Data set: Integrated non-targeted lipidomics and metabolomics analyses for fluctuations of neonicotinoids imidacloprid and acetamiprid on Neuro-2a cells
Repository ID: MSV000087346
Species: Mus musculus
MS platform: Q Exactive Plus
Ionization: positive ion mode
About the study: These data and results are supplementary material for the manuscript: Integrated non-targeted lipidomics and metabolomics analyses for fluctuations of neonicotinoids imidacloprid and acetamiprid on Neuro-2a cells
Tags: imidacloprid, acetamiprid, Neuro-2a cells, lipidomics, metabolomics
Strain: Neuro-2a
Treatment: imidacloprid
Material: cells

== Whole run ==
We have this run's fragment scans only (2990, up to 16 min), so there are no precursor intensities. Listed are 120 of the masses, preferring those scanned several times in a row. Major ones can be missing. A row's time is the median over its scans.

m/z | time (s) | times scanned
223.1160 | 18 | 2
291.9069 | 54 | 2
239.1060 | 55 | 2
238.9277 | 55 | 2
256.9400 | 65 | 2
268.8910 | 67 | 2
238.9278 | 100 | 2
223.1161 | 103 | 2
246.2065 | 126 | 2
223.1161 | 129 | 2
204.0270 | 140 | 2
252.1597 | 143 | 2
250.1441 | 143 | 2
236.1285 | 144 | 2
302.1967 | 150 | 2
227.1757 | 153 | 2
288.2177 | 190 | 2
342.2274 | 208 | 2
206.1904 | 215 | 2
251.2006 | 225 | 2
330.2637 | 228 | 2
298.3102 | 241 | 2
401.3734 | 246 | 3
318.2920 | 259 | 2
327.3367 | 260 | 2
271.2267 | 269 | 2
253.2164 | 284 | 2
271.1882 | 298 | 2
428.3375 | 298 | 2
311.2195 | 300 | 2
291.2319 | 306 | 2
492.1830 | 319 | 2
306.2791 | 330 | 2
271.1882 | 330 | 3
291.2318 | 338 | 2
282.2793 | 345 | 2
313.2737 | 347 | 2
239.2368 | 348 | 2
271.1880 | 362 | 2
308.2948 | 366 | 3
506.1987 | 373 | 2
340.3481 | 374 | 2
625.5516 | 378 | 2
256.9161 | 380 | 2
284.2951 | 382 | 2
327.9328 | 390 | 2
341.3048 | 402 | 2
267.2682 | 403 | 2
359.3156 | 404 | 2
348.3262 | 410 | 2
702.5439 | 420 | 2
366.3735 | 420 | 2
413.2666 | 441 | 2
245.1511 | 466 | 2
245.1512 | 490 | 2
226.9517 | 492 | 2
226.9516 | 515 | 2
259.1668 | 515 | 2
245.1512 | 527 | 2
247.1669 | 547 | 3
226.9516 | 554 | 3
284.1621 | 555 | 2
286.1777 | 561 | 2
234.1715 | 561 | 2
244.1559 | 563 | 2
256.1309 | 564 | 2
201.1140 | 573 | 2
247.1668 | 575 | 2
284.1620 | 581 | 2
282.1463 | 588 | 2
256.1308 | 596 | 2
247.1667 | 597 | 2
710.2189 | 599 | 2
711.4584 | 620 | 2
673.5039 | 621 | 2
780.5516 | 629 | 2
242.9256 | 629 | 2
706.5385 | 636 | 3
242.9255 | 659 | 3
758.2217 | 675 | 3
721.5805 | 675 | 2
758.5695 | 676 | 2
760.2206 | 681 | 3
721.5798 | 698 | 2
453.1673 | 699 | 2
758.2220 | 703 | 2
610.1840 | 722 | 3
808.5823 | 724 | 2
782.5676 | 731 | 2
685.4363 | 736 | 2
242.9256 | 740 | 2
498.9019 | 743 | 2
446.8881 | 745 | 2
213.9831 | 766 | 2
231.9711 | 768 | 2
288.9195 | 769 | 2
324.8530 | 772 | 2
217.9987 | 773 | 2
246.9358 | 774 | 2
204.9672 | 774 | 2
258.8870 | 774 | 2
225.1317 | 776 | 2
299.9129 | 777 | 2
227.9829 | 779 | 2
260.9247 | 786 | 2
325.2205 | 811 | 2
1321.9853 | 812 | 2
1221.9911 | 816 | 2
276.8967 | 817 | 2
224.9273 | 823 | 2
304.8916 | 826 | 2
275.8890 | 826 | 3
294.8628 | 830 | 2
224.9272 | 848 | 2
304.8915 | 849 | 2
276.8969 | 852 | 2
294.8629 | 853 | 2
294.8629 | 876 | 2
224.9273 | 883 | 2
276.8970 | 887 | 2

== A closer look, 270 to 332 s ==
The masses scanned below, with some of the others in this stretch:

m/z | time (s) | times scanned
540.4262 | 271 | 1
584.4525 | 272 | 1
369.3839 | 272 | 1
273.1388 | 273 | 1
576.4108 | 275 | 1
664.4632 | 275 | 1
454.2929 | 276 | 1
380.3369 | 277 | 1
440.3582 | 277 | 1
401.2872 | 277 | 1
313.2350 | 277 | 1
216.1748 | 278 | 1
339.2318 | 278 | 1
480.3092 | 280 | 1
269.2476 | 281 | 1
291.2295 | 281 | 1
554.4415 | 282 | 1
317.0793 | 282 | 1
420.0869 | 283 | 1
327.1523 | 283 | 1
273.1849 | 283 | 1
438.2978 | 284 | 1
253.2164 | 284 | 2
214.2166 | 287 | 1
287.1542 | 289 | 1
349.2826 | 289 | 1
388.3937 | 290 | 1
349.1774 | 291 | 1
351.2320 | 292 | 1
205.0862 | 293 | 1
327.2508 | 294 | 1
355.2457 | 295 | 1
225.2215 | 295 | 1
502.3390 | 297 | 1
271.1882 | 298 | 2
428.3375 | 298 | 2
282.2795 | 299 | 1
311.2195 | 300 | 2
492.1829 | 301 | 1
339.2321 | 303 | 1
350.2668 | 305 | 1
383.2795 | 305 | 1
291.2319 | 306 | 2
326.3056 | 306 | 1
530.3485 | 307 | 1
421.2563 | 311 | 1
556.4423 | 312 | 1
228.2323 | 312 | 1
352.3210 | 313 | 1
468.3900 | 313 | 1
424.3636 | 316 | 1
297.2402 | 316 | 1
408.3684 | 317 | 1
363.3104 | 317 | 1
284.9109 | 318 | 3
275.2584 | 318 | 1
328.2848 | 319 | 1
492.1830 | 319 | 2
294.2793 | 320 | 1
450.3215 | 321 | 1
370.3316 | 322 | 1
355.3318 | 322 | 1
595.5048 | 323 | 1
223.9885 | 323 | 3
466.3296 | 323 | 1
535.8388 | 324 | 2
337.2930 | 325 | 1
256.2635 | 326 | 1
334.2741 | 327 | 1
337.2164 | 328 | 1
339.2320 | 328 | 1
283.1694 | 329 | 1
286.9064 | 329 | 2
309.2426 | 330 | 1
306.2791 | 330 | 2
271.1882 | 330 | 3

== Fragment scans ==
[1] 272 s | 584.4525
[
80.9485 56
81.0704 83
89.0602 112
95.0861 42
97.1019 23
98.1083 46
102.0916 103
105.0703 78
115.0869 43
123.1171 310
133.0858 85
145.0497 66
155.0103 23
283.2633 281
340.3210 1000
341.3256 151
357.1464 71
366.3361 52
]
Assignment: C33H62NO7+; most likely C33H61NO7 as [M+H]+. No structure assigned. Estimated probability 0.90. Likely class: Fatty Acyls.
Structure candidates for C33H61NO7 [M+H]+, most likely first: CCCCCCCCCCCCCCCC(=O)OCCN1C(C)(C)CC(OC(=O)CCC(=O)OCCO)CC1(C)C (in silico) 0.19; none of these 0.81
Fragment ions: 81.0704 = C6H9+; 95.0861 = C7H11+; 102.0916 = C5H12NO+; 105.0703 = C8H9+; 123.1171 = C9H15+; 145.0497 = C6H9O4+; 283.2633 = C18H35O2+; 340.3210 = C21H42NO2+

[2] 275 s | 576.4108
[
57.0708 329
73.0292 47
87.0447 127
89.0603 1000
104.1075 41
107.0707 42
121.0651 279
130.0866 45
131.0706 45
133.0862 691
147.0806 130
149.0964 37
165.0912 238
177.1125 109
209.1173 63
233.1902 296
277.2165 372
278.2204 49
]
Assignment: [M+NH4]+ of C30H54O9; best candidate, uncertain: Anapoe-X-114, CC(C)(C)CC(C)(C)c1ccc(OCCOCCOCCOCCOCCOCCOCCOCCO)cc1. Estimated probability 0.52.
Structure candidates for C30H54O9 [M+NH4]+, most likely first: Anapoe-X-114, CC(C)(C)CC(C)(C)c1ccc(OCCOCCOCCOCCOCCOCCOCCOCCO)cc1 0.52; CCCCCCCCc1ccc(OCCOCCOCCOCCOCCOCCOCCOCCO)cc1 0.11; none of these 0.37
Fragment ions: 57.0708 = C4H9+; 73.0292 = C3H5O2+; 87.0447 = C4H7O2+; 89.0603 = C4H9O2+; 107.0707 = C4H11O3+; 121.0651 = C8H9O+; 131.0706 = C6H11O3+; 133.0862 = C6H13O3+; 147.0806 = C10H11O+; 165.0912 = C10H13O2+; 177.1125 = C8H17O4+; 209.1173 = C12H17O3+; 233.1902 = C16H25O+; 277.2165 = C18H29O2+

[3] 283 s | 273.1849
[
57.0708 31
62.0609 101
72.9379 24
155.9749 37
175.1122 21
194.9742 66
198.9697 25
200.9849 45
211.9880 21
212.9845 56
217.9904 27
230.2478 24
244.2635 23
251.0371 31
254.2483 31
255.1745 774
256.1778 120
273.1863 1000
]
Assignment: C18H25O2+; most likely C18H24O2 as [M+H]+. No structure assigned. Estimated probability 0.79.
Fragment ions: 57.0708 = C4H9+; 255.1745 = C18H23O+ (H2O lost); 273.1863 = C18H25O2+ precursor

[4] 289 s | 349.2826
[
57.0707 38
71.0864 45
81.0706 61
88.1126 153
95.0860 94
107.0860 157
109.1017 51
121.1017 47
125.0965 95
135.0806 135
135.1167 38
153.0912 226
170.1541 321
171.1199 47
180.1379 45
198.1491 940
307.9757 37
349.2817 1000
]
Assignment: Small ions: 135.0806 C9H11O+, 125.0965 C8H13O+, 109.1017 C8H13+, 107.0860 C8H11+, 95.0860 C7H11+, 88.1126 C5H14N+, 81.0706 C6H9+.

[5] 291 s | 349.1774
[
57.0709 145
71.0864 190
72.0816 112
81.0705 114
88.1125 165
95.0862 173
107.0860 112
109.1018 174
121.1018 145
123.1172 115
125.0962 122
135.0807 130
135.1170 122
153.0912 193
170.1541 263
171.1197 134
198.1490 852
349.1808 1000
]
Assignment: Small ions: 135.1170 C10H15+, 135.0807 C9H11O+, 125.0962 C8H13O+, 123.1172 C9H15+, 121.1018 C9H13+, 109.1018 C8H13+, 107.0860 C8H11+, 95.0862 C7H11+, 88.1125 C5H14N+, 81.0705 C6H9+, 72.0816 C4H10N+, 71.0864 C5H11+.

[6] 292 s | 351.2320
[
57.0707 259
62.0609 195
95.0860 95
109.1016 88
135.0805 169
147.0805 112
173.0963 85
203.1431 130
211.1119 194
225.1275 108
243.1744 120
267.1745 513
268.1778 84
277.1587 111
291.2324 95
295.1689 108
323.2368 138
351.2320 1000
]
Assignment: Small ions: 109.1016 C8H13+, 95.0860 C7H11+, 62.0609 C2H8NO+, 57.0707 C4H9+.

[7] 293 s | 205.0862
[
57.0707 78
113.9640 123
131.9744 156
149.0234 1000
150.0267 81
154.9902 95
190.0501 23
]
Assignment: [M+H-H2O]+ of C12H14O4; probably Monobutyl phthalate, CCCCOC(=O)c1ccccc1C(=O)O or a near isomer. Estimated probability 0.83. Likely class: Benzene and substituted derivatives.
Structure candidates for C12H14O4 [M+H-H2O]+, most likely first: Monobutyl phthalate, CCCCOC(=O)c1ccccc1C(=O)O 0.48; none of these 0.52
Fragment ions: 57.0707 = C4H9+; 149.0234 = C8H5O3+ (C4H8 lost)

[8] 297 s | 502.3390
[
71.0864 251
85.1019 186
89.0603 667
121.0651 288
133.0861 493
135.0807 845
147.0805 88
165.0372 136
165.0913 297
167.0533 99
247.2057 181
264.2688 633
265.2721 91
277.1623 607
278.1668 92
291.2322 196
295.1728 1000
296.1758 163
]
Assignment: Small ions: 135.0807 C9H11O+, 133.0861 C6H13O3+, 121.0651 C8H9O+, 89.0603 C4H9O2+, 85.1019 C6H13+, 71.0864 C5H11+.

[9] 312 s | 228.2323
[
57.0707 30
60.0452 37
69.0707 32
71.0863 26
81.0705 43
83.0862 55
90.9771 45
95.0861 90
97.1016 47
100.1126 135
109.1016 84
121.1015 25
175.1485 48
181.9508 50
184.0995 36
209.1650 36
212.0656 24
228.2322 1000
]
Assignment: Ion formula C14H30NO+; adduct and structure open. Estimated probability 0.97.
Structure candidates for C14H29NO [M+H]+, most likely first: Tetradecanamide, CCCCCCCCCCCCCC(N)=O 0.26; none of these 0.74
Fragment ions: 57.0707 = C4H9+; 60.0452 = C2H6NO+; 69.0707 = C5H9+; 71.0863 = C5H11+; 81.0705 = C6H9+; 83.0862 = C6H11+; 95.0861 = C7H11+; 97.1016 = C7H13+; 100.1126 = C6H14N+; 109.1016 = C8H13+; 121.1015 = C9H13+; 228.2322 = C14H30NO+ precursor

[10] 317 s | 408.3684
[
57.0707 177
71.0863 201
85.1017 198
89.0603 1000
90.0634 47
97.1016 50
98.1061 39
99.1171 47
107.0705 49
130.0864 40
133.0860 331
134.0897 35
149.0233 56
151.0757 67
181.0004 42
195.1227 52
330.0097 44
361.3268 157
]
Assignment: [M+NH4]+ of C22H46O5; a weak lead is 2-[2-[2-(2-tetradecoxyethoxy)ethoxy]ethoxy]ethanol, CCCCCCCCCCCCCCOCCOCCOCCOCCO or something close to it. Estimated probability 0.54. Likely class: Organooxygen compounds.
Fragment ions: 57.0707 = C4H9+; 71.0863 = C5H11+; 85.1017 = C6H13+; 97.1016 = C7H13+; 99.1171 = C7H15+; 107.0705 = C4H11O3+; 195.1227 = C8H19O5+

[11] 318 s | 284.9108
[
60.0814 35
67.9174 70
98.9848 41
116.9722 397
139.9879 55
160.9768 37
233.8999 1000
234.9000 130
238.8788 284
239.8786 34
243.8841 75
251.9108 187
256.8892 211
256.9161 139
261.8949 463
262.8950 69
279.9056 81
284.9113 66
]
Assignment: Reads as inorganic or metal-containing ion. Estimated probability 0.80.

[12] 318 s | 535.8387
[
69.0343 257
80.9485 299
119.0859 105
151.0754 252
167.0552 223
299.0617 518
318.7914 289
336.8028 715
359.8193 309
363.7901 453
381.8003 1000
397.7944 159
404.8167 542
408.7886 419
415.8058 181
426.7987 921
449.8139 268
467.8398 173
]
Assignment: Reads as inorganic or metal-containing ion. Estimated probability 0.80.

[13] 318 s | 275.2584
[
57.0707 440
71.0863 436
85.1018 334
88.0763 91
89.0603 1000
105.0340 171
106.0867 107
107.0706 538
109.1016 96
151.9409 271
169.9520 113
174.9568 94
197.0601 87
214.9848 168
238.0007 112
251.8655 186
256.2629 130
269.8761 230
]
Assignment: C16H35O3+; most likely C16H34O3 as [M+H]+. No structure assigned. Estimated probability 0.81.
Structure candidates for C16H34O3 [M+H]+, most likely first: 2-(2-dodecoxyethoxy)ethanol, CCCCCCCCCCCCOCCOCCO 0.43; 2-[2-(9-methylundecoxy)ethoxy]ethanol, CCC(C)CCCCCCCCOCCOCCO 0.03; none of these 0.54
Fragment ions: 57.0707 = C4H9+; 71.0863 = C5H11+; 85.1018 = C6H13+; 107.0706 = C4H11O3+; 109.1016 = C8H13+

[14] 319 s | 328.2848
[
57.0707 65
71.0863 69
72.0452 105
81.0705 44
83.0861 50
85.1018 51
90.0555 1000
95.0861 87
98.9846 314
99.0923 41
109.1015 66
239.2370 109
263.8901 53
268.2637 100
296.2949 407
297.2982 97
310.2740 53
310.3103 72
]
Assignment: C19H38NO3+; most likely C19H37NO3 as [M+H]+. No structure assigned. Estimated probability 0.97.
Structure candidates for C19H37NO3 [M+H]+, most likely first: Ala-C16:0, CCCCCCCCCCCCCCCC(=O)NC(C)C(=O)O 0.10; none of these 0.90
Fragment ions: 57.0707 = C4H9+; 71.0863 = C5H11+; 72.0452 = C3H6NO+; 81.0705 = C6H9+; 83.0861 = C6H11+; 85.1018 = C6H13+; 90.0555 = C3H8NO2+; 95.0861 = C7H11+; 109.1015 = C8H13+; 239.2370 = C16H31O+ (C3H7NO2 lost); 268.2637 = C17H34NO+ (C2H4O2 lost); 310.2740 = C19H36NO2+ (H2O lost)

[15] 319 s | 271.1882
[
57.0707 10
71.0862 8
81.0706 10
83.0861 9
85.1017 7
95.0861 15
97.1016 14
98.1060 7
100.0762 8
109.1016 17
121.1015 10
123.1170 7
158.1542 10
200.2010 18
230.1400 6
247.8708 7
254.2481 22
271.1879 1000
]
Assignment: Small ions: 85.1017 C6H13+, 71.0862 C5H11+, 57.0707 C4H9+.

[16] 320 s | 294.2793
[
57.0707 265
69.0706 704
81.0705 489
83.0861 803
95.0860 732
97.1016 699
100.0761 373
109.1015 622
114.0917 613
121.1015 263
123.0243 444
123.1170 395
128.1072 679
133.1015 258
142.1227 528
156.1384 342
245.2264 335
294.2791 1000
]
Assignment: Tentatively the lipid FA 18:2 amide of methylamine (C19H35NO, [M+H]+). Estimated probability 0.69.
Fragment ions: 57.0707 = C4H9+; 69.0706 = C5H9+; 81.0705 = C6H9+; 83.0861 = C6H11+; 95.0860 = C7H11+; 97.1016 = C7H13+; 100.0761 = C5H10NO+; 109.1015 = C8H13+; 114.0917 = C6H12NO+; 121.1015 = C9H13+; 123.1170 = C9H15+; 128.1072 = C7H14NO+; 133.1015 = C10H13+; 142.1227 = C8H16NO+; 156.1384 = C9H18NO+; 245.2264 = C18H29+; 294.2791 = C19H36NO+ precursor

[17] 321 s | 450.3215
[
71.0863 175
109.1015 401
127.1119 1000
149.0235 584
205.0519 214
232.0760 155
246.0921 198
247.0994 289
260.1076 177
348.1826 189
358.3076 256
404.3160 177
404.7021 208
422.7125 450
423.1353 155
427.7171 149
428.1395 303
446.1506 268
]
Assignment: Tentative composition C26H44NO5+.

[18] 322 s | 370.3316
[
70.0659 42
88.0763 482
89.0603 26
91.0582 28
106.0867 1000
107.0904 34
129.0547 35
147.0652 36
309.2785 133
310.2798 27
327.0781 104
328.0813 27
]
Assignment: Tentative: FA 18:1 amide of diethanolamine (C22H43NO3, [M+H]+). Compound class: N-acyl amide.
Fragment ions: 70.0659 = C4H8N+; 88.0763 = C4H10NO+; 106.0867 = C4H12NO2+; 309.2785 = C20H37O2+ (C2H7NO lost)

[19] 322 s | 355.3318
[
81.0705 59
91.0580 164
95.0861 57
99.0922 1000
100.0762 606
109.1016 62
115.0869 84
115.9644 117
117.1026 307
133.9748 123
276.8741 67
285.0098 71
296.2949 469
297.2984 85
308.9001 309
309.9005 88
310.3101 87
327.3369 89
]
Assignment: [M+H]+ of C21H42N2O2; a weak lead is N-[5-(ethylamino)-5-oxopentyl]tetradecanamide, CCCCCCCCCCCCCC(=O)NCCCCC(=O)NCC or something close to it. Estimated probability 0.51.
Fragment ions: 81.0705 = C6H9+; 95.0861 = C7H11+; 99.0922 = C5H11N2+; 100.0762 = C5H10NO+; 109.1016 = C8H13+; 115.0869 = C5H11N2O+; 117.1026 = C5H13N2O+; 296.2949 = C19H38NO+ (C2H5NO lost); 327.3369 = C20H43N2O+ (CO lost)

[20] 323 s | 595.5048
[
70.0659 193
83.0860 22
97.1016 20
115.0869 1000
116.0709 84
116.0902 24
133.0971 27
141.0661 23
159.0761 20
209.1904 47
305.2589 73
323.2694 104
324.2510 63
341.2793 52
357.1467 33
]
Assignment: C35H67N2O5+; most likely C35H66N2O5 as [M+H]+. No structure assigned. Estimated probability 0.97. Likely class: Carboxylic acids and derivatives.
Structure candidates for C35H66N2O5 [M+H]+, most likely first: CCCCCCC=CCCCCCCCC(=O)OC(CCCCCC)CCCCCCC(=O)NC(CCCN)C(=O)O 0.45; CCCCC=CCCCCCCCC(=O)OC(CCCCCCCC)CCCCCCC(=O)NC(CCCN)C(=O)O 0.07; none of these 0.48
Fragment ions: 70.0659 = C4H8N+; 115.0869 = C5H11N2O+; 116.0709 = C5H10NO2+; 209.1904 = C14H25O+; 305.2589 = C19H33N2O+; 323.2694 = C19H35N2O2+

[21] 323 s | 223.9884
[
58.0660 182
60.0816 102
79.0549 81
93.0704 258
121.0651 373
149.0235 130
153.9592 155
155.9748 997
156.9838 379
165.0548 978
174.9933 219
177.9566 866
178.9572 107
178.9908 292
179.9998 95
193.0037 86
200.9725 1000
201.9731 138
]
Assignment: Reads as inorganic or metal-containing ion. This scan alone may not settle the call. Estimated probability 0.78.

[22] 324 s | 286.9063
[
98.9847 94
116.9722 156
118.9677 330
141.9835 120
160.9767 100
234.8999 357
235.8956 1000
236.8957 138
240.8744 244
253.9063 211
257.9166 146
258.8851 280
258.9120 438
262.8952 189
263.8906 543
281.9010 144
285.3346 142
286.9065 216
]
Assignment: Reads as inorganic or metal-containing ion. Estimated probability 0.80.

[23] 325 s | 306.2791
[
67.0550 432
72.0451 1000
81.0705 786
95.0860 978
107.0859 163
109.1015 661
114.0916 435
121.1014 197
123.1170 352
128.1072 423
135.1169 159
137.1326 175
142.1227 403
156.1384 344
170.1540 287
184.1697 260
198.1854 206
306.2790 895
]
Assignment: Probably FA 18:3 amide of dimethylamine, C20H35NO, as [M+H]+. Estimated probability 0.82.
Fragment ions: 67.0550 = C5H7+; 72.0451 = C3H6NO+; 81.0705 = C6H9+; 95.0860 = C7H11+; 107.0859 = C8H11+; 109.1015 = C8H13+; 114.0916 = C6H12NO+; 121.1014 = C9H13+; 123.1170 = C9H15+; 128.1072 = C7H14NO+; 135.1169 = C10H15+; 137.1326 = C10H17+; 142.1227 = C8H16NO+; 156.1384 = C9H18NO+; 170.1540 = C10H20NO+; 184.1697 = C11H22NO+; 198.1854 = C12H24NO+; 306.2790 = C20H36NO+ precursor

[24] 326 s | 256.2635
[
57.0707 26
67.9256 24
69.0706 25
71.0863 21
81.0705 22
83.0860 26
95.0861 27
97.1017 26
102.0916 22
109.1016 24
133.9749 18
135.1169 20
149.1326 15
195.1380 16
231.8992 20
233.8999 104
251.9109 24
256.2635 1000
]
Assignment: C16H34NO+; most likely C16H33NO as [M+H]+. No structure assigned. Estimated probability 0.72.
Structure candidates for C16H33NO [M+H]+, most likely first: Palmitamide, CCCCCCCCCCCCCCCC(N)=O 0.18; none of these 0.82
Fragment ions: 57.0707 = C4H9+; 69.0706 = C5H9+; 71.0863 = C5H11+; 81.0705 = C6H9+; 83.0860 = C6H11+; 95.0861 = C7H11+; 97.1017 = C7H13+; 102.0916 = C5H12NO+; 109.1016 = C8H13+; 135.1169 = C10H15+; 256.2635 = C16H34NO+ precursor

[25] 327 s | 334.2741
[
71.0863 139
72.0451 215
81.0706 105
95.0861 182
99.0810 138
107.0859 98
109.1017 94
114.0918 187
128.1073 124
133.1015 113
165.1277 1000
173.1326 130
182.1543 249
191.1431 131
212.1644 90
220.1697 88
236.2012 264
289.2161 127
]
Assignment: Tentative composition C21H36NO2+. Estimated probability 0.63.
Fragment ions: 71.0863 = C5H11+; 72.0451 = C3H6NO+; 81.0706 = C6H9+; 95.0861 = C7H11+; 99.0810 = C6H11O+; 107.0859 = C8H11+; 109.1017 = C8H13+; 114.0918 = C6H12NO+; 128.1073 = C7H14NO+; 133.1015 = C10H13+; 165.1277 = C11H17O+; 173.1326 = C13H17+; 182.1543 = C11H20NO+; 191.1431 = C13H19O+; 212.1644 = C12H22NO2+; 220.1697 = C14H22NO+; 236.2012 = C15H26NO+ (C6H10O lost); 289.2161 = C19H29O2+ (C2H7N lost)

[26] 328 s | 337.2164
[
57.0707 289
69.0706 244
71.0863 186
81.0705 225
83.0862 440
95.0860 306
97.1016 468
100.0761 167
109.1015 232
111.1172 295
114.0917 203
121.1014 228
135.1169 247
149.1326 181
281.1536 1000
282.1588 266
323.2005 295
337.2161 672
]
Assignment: Losses from the precursor: C4H8 to 281.1536. Small ions: 149.1326 C11H17+, 135.1169 C10H15+, 121.1014 C9H13+, 114.0917 C6H12NO+, 111.1172 C8H15+, 109.1015 C8H13+, 100.0761 C5H10NO+, 97.1016 C7H13+, 95.0860 C7H11+, 83.0862 C6H11+, 81.0705 C6H9+, 71.0863 C5H11+, 69.0706 C5H9+, 57.0707 C4H9+.

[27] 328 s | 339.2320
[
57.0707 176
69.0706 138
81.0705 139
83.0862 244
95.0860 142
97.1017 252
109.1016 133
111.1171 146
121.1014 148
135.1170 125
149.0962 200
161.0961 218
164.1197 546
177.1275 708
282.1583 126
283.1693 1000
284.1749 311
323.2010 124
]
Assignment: Losses from the precursor: C4H8 to 283.1693. Small ions: 135.1170 C10H15+, 121.1014 C9H13+, 111.1171 C8H15+, 109.1016 C8H13+, 97.1017 C7H13+, 95.0860 C7H11+, 83.0862 C6H11+, 81.0705 C6H9+, 69.0706 C5H9+.

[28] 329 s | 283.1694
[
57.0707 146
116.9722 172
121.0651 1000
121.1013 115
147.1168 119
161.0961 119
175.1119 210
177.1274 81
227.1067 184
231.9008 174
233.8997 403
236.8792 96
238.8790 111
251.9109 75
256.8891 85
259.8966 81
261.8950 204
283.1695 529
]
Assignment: Losses from the precursor: C4H8 to 227.1067. Small ions: 147.1168 C11H15+, 121.1013 C9H13+, 121.0651 C8H9O+, 57.0707 C4H9+.

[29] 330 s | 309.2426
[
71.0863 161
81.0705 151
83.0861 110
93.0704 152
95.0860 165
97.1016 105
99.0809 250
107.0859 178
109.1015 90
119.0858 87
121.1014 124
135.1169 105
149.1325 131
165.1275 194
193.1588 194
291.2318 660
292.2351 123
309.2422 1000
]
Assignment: Ion formula C19H33O3+; adduct and structure open. Estimated probability 1.00.
Fragment ions: 71.0863 = C5H11+; 81.0705 = C6H9+; 83.0861 = C6H11+; 93.0704 = C7H9+; 95.0860 = C7H11+; 97.1016 = C7H13+; 99.0809 = C6H11O+; 107.0859 = C8H11+; 109.1015 = C8H13+; 119.0858 = C9H11+; 121.1014 = C9H13+; 135.1169 = C10H15+; 149.1325 = C11H17+; 165.1275 = C11H17O+; 193.1588 = C13H21O+; 291.2318 = C19H31O2+ (H2O lost); 309.2422 = C19H33O3+ precursor

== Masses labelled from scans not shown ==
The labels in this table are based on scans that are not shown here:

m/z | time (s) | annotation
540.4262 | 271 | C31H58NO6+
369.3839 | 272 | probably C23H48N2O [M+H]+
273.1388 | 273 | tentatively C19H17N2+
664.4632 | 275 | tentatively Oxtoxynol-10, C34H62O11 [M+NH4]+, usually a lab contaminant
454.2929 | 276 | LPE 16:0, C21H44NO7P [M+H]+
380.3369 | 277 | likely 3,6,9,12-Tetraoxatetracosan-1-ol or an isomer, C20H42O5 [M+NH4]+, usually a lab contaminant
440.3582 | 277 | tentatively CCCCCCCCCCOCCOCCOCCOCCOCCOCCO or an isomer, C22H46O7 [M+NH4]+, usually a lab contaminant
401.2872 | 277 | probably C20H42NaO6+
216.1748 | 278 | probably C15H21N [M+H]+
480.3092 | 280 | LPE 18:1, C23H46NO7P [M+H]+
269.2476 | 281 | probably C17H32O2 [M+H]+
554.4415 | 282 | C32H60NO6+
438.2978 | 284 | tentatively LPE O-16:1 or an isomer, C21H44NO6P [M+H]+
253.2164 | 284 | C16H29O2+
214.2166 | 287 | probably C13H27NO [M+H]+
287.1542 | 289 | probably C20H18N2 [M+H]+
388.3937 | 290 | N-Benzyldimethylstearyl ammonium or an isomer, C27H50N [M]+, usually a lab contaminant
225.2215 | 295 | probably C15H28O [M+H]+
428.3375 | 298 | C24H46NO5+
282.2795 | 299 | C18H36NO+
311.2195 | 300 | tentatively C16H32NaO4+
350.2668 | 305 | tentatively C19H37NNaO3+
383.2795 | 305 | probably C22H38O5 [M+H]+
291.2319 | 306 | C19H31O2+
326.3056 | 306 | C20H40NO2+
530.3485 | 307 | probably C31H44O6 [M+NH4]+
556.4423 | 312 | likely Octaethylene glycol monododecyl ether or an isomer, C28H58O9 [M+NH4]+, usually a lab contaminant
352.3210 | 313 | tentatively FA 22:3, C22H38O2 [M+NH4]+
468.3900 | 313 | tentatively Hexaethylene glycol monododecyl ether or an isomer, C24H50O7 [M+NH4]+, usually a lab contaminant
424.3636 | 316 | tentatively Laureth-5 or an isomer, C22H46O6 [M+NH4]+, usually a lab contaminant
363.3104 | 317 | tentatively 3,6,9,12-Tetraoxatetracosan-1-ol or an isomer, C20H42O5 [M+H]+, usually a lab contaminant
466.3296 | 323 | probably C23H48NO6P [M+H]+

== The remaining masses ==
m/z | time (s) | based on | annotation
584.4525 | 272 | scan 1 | probably C33H61NO7 [M+H]+
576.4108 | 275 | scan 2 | tentatively Anapoe-X-114, C30H54O9 [M+NH4]+, usually a lab contaminant
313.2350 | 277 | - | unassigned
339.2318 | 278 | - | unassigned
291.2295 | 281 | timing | probably [M+Na]+ of the molecule that gives 269.2476 (C17H32O2)
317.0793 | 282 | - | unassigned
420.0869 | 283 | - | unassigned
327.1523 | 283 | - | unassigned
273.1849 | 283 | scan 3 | probably C18H24O2 [M+H]+
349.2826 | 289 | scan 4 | unassigned
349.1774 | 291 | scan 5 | unassigned
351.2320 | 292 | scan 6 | unassigned
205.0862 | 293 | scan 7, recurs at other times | likely Monobutyl phthalate or an isomer, C12H14O4 [M+H-H2O]+, usually a lab contaminant (perhaps background, or a peak's tail)
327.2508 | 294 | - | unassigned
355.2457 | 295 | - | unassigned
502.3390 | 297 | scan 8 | unassigned
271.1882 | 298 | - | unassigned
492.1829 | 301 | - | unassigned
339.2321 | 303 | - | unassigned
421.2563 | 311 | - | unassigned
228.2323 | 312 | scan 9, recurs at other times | C14H30NO+ (perhaps background, or a peak's tail)
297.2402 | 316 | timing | probably [M+Na]+ of the molecule that gives 275.2584 (C16H34O3)
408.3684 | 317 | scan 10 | tentatively 2-[2-[2-(2-tetradecoxyethoxy)ethoxy]ethoxy]ethanol or an isomer, C22H46O5 [M+NH4]+, usually a lab contaminant
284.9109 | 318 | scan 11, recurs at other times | probably an inorganic or metal-containing ion (perhaps background, or a peak's tail)
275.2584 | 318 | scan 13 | probably C16H34O3 [M+H]+
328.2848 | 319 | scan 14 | probably C19H37NO3 [M+H]+
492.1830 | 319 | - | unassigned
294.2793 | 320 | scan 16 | tentatively FA 18:2 amide of methylamine, C19H35NO [M+H]+
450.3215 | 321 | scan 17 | tentatively C26H44NO5+
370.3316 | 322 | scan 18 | tentatively FA 18:1 amide of diethanolamine or an isomer, C22H43NO3 [M+H]+, usually a lab contaminant
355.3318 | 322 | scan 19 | tentatively N-[5-(ethylamino)-5-oxopentyl]tetradecanamide or an isomer, C21H42N2O2 [M+H]+
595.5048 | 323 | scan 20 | probably C35H66N2O5 [M+H]+
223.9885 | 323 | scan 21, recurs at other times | probably an inorganic or metal-containing ion (perhaps background, or a peak's tail)
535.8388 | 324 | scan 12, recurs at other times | probably an inorganic or metal-containing ion (perhaps background, or a peak's tail)
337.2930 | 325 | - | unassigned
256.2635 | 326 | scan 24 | probably C16H33NO [M+H]+
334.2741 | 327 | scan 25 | tentatively C21H36NO2+
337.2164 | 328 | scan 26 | unassigned
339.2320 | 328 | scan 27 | unassigned
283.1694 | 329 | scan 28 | unassigned
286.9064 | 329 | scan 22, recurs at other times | probably an inorganic or metal-containing ion (perhaps background, or a peak's tail)
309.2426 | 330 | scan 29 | C19H33O3+
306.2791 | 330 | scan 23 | likely FA 18:3 amide of dimethylamine, C20H35NO [M+H]+
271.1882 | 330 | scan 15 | unassigned

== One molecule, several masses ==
- At 281 s, 2 masses probably come from one molecule, C17H32O2: 269.2476 [M+H]+ and 291.2295 [M+Na]+.
- At 318 s, 2 masses probably come from one molecule, C16H34O3: 275.2584 [M+H]+ and 297.2402 [M+Na]+.